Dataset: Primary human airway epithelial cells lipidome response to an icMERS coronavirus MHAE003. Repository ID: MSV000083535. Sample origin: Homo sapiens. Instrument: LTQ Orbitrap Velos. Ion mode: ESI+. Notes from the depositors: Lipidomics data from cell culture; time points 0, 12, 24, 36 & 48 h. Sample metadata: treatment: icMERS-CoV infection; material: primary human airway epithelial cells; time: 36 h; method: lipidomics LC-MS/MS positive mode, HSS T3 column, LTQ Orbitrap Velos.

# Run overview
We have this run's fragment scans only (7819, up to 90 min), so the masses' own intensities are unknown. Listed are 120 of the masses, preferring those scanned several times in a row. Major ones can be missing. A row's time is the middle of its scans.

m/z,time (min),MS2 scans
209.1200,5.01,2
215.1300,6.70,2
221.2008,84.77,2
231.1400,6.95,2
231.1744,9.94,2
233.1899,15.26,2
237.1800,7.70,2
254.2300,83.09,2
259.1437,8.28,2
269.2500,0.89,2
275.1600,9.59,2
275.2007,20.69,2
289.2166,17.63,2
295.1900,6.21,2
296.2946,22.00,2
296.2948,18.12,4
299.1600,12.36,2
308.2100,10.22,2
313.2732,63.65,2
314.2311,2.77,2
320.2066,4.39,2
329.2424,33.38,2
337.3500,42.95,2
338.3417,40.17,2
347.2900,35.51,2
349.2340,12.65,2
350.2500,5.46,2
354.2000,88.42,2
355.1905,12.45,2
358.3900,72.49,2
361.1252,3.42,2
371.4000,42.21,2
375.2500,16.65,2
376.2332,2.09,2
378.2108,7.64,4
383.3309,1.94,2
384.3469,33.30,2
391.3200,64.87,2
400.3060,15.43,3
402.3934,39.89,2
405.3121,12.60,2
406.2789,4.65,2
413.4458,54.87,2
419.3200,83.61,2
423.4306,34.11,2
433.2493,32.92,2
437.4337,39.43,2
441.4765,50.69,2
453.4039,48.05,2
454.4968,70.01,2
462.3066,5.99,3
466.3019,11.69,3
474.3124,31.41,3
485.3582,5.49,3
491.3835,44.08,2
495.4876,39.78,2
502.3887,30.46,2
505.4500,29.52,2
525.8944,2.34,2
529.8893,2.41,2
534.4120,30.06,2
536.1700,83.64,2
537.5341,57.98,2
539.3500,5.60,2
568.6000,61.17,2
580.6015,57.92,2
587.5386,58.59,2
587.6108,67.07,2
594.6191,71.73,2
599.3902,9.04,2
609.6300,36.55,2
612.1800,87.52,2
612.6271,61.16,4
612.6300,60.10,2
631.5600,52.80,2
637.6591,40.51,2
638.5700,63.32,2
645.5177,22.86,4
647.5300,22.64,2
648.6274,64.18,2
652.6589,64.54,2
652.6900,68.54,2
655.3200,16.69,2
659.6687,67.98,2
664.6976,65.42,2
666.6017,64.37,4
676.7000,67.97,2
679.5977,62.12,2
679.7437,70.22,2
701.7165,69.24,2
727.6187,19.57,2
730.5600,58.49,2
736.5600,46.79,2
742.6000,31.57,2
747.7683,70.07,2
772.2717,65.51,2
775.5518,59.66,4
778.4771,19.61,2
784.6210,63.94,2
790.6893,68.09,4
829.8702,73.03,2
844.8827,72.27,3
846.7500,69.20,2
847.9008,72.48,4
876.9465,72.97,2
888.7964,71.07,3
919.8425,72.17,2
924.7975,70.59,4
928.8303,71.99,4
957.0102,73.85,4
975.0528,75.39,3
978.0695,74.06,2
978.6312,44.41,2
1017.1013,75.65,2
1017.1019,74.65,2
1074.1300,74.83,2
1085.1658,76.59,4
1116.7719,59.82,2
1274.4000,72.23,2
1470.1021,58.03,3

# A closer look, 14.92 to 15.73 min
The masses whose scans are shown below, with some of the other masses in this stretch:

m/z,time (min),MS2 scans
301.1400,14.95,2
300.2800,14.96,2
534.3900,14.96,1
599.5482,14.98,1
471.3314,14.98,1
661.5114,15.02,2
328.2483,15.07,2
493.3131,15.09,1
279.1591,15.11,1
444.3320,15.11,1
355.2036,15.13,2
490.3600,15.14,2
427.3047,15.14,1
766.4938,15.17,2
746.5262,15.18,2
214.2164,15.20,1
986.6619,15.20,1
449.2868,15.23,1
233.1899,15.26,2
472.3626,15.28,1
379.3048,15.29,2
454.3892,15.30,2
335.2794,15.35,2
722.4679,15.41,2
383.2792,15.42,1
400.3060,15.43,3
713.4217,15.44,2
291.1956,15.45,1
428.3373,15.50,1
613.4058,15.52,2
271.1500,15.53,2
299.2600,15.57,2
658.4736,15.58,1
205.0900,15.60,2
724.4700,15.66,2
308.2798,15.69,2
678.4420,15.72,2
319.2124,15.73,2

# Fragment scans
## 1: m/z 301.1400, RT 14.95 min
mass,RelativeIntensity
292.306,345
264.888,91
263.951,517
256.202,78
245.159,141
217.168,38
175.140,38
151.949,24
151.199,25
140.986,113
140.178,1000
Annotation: Ion formula probably C16H22NaO4+. This scan alone may not settle the call.

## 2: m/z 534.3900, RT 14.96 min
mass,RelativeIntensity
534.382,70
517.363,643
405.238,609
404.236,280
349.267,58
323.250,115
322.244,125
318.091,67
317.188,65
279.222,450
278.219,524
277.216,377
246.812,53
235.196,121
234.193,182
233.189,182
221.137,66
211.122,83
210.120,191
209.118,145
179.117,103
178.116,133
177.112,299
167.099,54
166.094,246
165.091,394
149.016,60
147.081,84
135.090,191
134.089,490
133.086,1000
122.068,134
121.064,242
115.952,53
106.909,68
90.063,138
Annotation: Mass differences fit NH3 to 517.363. Ranked ion formulas (unconfirmed): C30H52N3O5+ 0.63. Assuming C30H52N3O5+: fragments: 517.363 C30H49N2O5+, 405.238 C22H33N2O5+, 349.267 C17H37N2O5+, 317.188 C18H25N2O3+, 277.216 C18H29O2+, 233.189 C16H25O+, 209.118 C12H17O3+, 179.117 C10H15N2O+, 165.091 C10H13O2+, 147.081 C10H11O+, 121.064 C8H9O+. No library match.

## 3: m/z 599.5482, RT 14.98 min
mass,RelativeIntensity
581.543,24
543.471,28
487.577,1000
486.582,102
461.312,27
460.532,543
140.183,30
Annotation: Ion formula probably C35H67N8+. This scan alone may not settle the call. Much of the strong signal is not assigned to this ion.

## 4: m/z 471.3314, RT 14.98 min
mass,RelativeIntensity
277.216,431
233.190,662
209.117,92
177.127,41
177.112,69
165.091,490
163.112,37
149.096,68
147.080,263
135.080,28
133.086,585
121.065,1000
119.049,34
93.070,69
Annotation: [M+H]+ of C26H46O7; best candidate, uncertain: CC(C)(C)CC(C)(C)c1ccc(OCCOCCOCCOCCOCCOCCO)cc1. Estimated probability 0.67.
Peaks: m/z 93.070 C7H9+; m/z 121.065 C8H9O+; m/z 147.080 C10H11O+; m/z 149.096 C10H13O+; m/z 165.091 C10H13O2+; m/z 177.127 C12H17O+; m/z 209.117 C12H17O3+; m/z 233.190 C16H25O+; m/z 277.216 C18H29O2+
Chance of each structure for C26H46O7 [M+H]+: CC(C)(C)CC(C)(C)c1ccc(OCCOCCOCCOCCOCCOCCO)cc1 0.67; not listed 0.33

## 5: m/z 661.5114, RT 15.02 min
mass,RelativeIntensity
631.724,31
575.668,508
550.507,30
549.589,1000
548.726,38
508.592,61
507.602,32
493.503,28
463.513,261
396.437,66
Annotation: Likely inorganic or metal-containing ion. This scan alone may not settle the call. Estimated probability 0.76.

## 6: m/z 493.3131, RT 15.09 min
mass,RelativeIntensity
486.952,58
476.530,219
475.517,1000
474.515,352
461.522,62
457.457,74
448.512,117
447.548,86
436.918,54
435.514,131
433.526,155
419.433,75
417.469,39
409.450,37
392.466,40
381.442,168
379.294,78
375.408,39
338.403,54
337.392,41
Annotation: Ion formula C26H46NaO7+; adduct and structure open. Another ion of the same compound would help confirm this.

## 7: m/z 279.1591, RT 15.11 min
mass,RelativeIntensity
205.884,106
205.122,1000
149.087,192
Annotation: Likely formula C16H22O4 ([M+H]+, ion C16H23O4+). Estimated probability 0.78.
Peaks: m/z 205.122 C13H17O2+ loss of C3H6O2

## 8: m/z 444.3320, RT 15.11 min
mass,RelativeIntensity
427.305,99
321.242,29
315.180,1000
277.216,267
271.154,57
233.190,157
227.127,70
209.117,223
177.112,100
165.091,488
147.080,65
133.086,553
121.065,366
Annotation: Likely CC(C)(C)CC(C)(C)c1ccc(OCCOCCOCCOCCOCCO)cc1 (C24H42O6, [M+NH4]+). Estimated probability 0.71.
Peaks: m/z 121.065 C8H9O+; m/z 147.080 C10H11O+; m/z 165.091 C10H13O2+; m/z 209.117 C12H17O3+; m/z 227.127 C12H19O4+; m/z 233.190 C16H25O+ from *CCOc1ccc(C(C)(C)CC(C)(C)C)cc1; m/z 271.154 C14H23O5+; m/z 315.180 C16H27O6+ from *c1ccc(OCCOCCOCCOCCOCCO)cc1; m/z 427.305 C24H43O6+ loss of NH3
Chance of each structure for C24H42O6 [M+NH4]+: CC(C)(C)CC(C)(C)c1ccc(OCCOCCOCCOCCOCCO)cc1 0.71; CCCCCC(C)(C)c1ccc(OCCOCCOCCOCCOCCO)cc1 0.04; not listed 0.25

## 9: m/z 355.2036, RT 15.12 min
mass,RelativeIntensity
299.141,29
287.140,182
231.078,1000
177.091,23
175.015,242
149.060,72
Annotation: Ion formula probably C19H32O4P+. Estimated probability 0.61.
Peaks: m/z 175.015 C6H8O4P+; m/z 231.078 C10H16O4P+; m/z 287.140 C14H24O4P+ loss of C5H8

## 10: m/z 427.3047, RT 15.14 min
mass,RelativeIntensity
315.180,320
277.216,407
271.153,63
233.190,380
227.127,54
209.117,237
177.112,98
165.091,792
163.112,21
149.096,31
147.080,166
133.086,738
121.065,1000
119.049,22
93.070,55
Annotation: Comes out with scan 8, and the two masses fit one molecule, C24H42O6, as [M+NH4]+ there and [M+H]+ here. [M+H]+ of C24H42O6; best candidate, uncertain: CC(C)(C)CC(C)(C)c1ccc(OCCOCCOCCOCCOCCO)cc1. Estimated probability 0.69. Likely class: Benzene and substituted derivatives.
Peaks: m/z 93.070 C7H9+; m/z 121.065 C8H9O+; m/z 147.080 C10H11O+; m/z 165.091 C10H13O2+; m/z 209.117 C12H17O3+; m/z 227.127 C12H19O4+; m/z 233.190 C16H25O+; m/z 271.153 C14H23O5+; m/z 277.216 C18H29O2+; m/z 315.180 C16H27O6+
Chance of each structure for C24H42O6 [M+H]+: CC(C)(C)CC(C)(C)c1ccc(OCCOCCOCCOCCOCCO)cc1 0.69; CCCCCC(C)(C)c1ccc(OCCOCCOCCOCCOCCO)cc1 0.04; not listed 0.27

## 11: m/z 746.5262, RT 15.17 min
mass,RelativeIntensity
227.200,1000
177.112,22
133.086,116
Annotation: Tentatively CCCCCCCCCCCC(=O)OCCOCCOCCOCCOCCOCCOCCOCCOCCOCCOCCOCCO or a related isomer (C36H72O14, [M+NH4]+). Estimated probability 0.51. Likely class: Fatty Acyls.
Peaks: m/z 133.086 C6H13O3+; m/z 227.200 C14H27O2+

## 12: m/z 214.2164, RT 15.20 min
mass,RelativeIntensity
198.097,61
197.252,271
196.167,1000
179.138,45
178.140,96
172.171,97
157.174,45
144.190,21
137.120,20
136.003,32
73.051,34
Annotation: Ion formula probably C13H28NO+. This scan alone may not settle the call. Much of the strong signal is not assigned to this ion.

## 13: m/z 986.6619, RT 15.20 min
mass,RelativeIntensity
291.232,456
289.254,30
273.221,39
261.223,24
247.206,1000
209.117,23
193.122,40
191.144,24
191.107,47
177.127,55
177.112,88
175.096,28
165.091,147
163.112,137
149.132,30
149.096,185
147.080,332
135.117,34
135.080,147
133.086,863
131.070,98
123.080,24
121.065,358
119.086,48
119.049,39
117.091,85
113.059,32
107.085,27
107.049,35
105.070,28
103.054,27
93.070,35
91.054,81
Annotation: [M+NH4]+ of C49H92O18; best candidate, uncertain: CCCCCCCCCc1ccc(OCCOCCOCCOCCOCCOCCOCCOCCOCCOCCOCCOCCOCCOCCOCCOCCOCCO)cc1. Estimated probability 0.59.
Peaks: m/z 91.054 C7H7+; m/z 117.091 C6H13O2+; m/z 119.086 C9H11+; m/z 121.065 C8H9O+; m/z 131.070 C6H11O3+; m/z 133.086 C6H13O3+; m/z 135.080 C9H11O+; m/z 147.080 C10H11O+; m/z 149.096 C10H13O+; m/z 163.112 C11H15O+; m/z 165.091 C10H13O2+; m/z 177.112 C8H17O4+; m/z 177.127 C12H17O+; m/z 191.107 C12H15O2+; m/z 247.206 C17H27O+; m/z 291.232 C19H31O2+
Chance of each structure for C49H92O18 [M+NH4]+: CCCCCCCCCc1ccc(OCCOCCOCCOCCOCCOCCOCCOCCOCCOCCOCCOCCOCCOCCOCCOCCOCCO)cc1 0.59; not listed 0.41

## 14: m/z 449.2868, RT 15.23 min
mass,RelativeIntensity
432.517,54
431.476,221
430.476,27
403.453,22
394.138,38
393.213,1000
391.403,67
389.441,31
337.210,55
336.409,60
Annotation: Ion formula C24H42NaO6+; adduct and structure open. Another ion of the same compound would help confirm this.

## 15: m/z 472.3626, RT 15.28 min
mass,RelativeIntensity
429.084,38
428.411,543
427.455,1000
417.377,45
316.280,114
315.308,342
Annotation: Ion formula probably C26H50NO6+. This scan alone may not settle the call. Much of the strong signal is not assigned to this ion.

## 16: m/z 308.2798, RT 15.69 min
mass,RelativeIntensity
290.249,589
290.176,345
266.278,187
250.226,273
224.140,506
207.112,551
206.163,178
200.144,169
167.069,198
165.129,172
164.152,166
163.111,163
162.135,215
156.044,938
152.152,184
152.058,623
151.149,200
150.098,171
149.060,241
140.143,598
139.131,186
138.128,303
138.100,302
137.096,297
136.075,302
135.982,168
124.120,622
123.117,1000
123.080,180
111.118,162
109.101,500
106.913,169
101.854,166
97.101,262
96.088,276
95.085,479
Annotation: Fragments with one fitting formula: 97.101 C7H13+, 95.085 C7H11+. No confident formula. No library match.

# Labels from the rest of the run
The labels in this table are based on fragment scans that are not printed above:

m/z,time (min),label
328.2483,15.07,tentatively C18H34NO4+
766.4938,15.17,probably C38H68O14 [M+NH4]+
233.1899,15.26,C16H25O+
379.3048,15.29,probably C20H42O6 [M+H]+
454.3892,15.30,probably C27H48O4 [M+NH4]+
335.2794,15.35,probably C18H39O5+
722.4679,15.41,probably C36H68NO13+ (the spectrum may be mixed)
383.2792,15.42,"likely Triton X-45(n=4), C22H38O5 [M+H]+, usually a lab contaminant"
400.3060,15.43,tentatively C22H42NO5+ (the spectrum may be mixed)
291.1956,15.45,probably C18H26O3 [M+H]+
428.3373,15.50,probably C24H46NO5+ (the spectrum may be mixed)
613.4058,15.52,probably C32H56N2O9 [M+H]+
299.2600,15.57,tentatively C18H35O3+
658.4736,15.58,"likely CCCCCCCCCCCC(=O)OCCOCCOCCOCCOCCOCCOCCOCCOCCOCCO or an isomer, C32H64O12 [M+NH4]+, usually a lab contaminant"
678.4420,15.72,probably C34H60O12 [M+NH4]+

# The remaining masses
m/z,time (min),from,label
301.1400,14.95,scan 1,tentatively C16H22NaO4+
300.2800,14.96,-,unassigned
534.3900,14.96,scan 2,unassigned
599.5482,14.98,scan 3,tentatively C35H67N8+ (the spectrum may be mixed)
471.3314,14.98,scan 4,"tentatively CC(C)(C)CC(C)(C)c1ccc(OCCOCCOCCOCCOCCOCCO)cc1, C26H46O7 [M+H]+, usually a lab contaminant"
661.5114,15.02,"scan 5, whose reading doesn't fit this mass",unassigned
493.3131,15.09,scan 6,probably C26H46NaO7+
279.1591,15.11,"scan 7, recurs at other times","probably C16H22O4 [M+H]+ (perhaps background, or a peak's tail)"
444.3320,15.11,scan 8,"likely CC(C)(C)CC(C)(C)c1ccc(OCCOCCOCCOCCOCCO)cc1, C24H42O6 [M+NH4]+, usually a lab contaminant"
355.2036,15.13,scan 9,tentatively C19H32O4P+
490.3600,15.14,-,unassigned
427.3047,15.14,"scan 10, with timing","probably [M+H]+ of the molecule that gives 444.3320 (likely CC(C)(C)CC(C)(C)c1ccc(OCCOCCOCCOCCOCCO)cc1), usually a lab contaminant"
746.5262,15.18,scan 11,"tentatively CCCCCCCCCCCC(=O)OCCOCCOCCOCCOCCOCCOCCOCCOCCOCCOCCOCCO or an isomer, C36H72O14 [M+NH4]+, usually a lab contaminant"
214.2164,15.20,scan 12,tentatively C13H28NO+ (the spectrum may be mixed)
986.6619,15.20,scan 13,"tentatively CCCCCCCCCc1ccc(OCCOCCOCCOCCOCCOCCOCCOCCOCCOCCOCCOCCOCCOCCOCCOCCOCCO)cc1, C49H92O18 [M+NH4]+, usually a lab contaminant"
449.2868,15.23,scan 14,probably C24H42NaO6+
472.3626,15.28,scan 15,tentatively C26H50NO6+ (the spectrum may be mixed)
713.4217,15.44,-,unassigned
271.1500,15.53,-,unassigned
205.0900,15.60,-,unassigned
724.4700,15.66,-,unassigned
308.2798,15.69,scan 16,unassigned
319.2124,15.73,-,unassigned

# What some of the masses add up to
- At 15.11 min, 2 masses probably come from one molecule, likely CC(C)(C)CC(C)(C)c1ccc(OCCOCCOCCOCCOCCO)cc1 (C24H42O6), usually a lab contaminant: 444.3320 [M+NH4]+ and 427.3047 [M+H]+.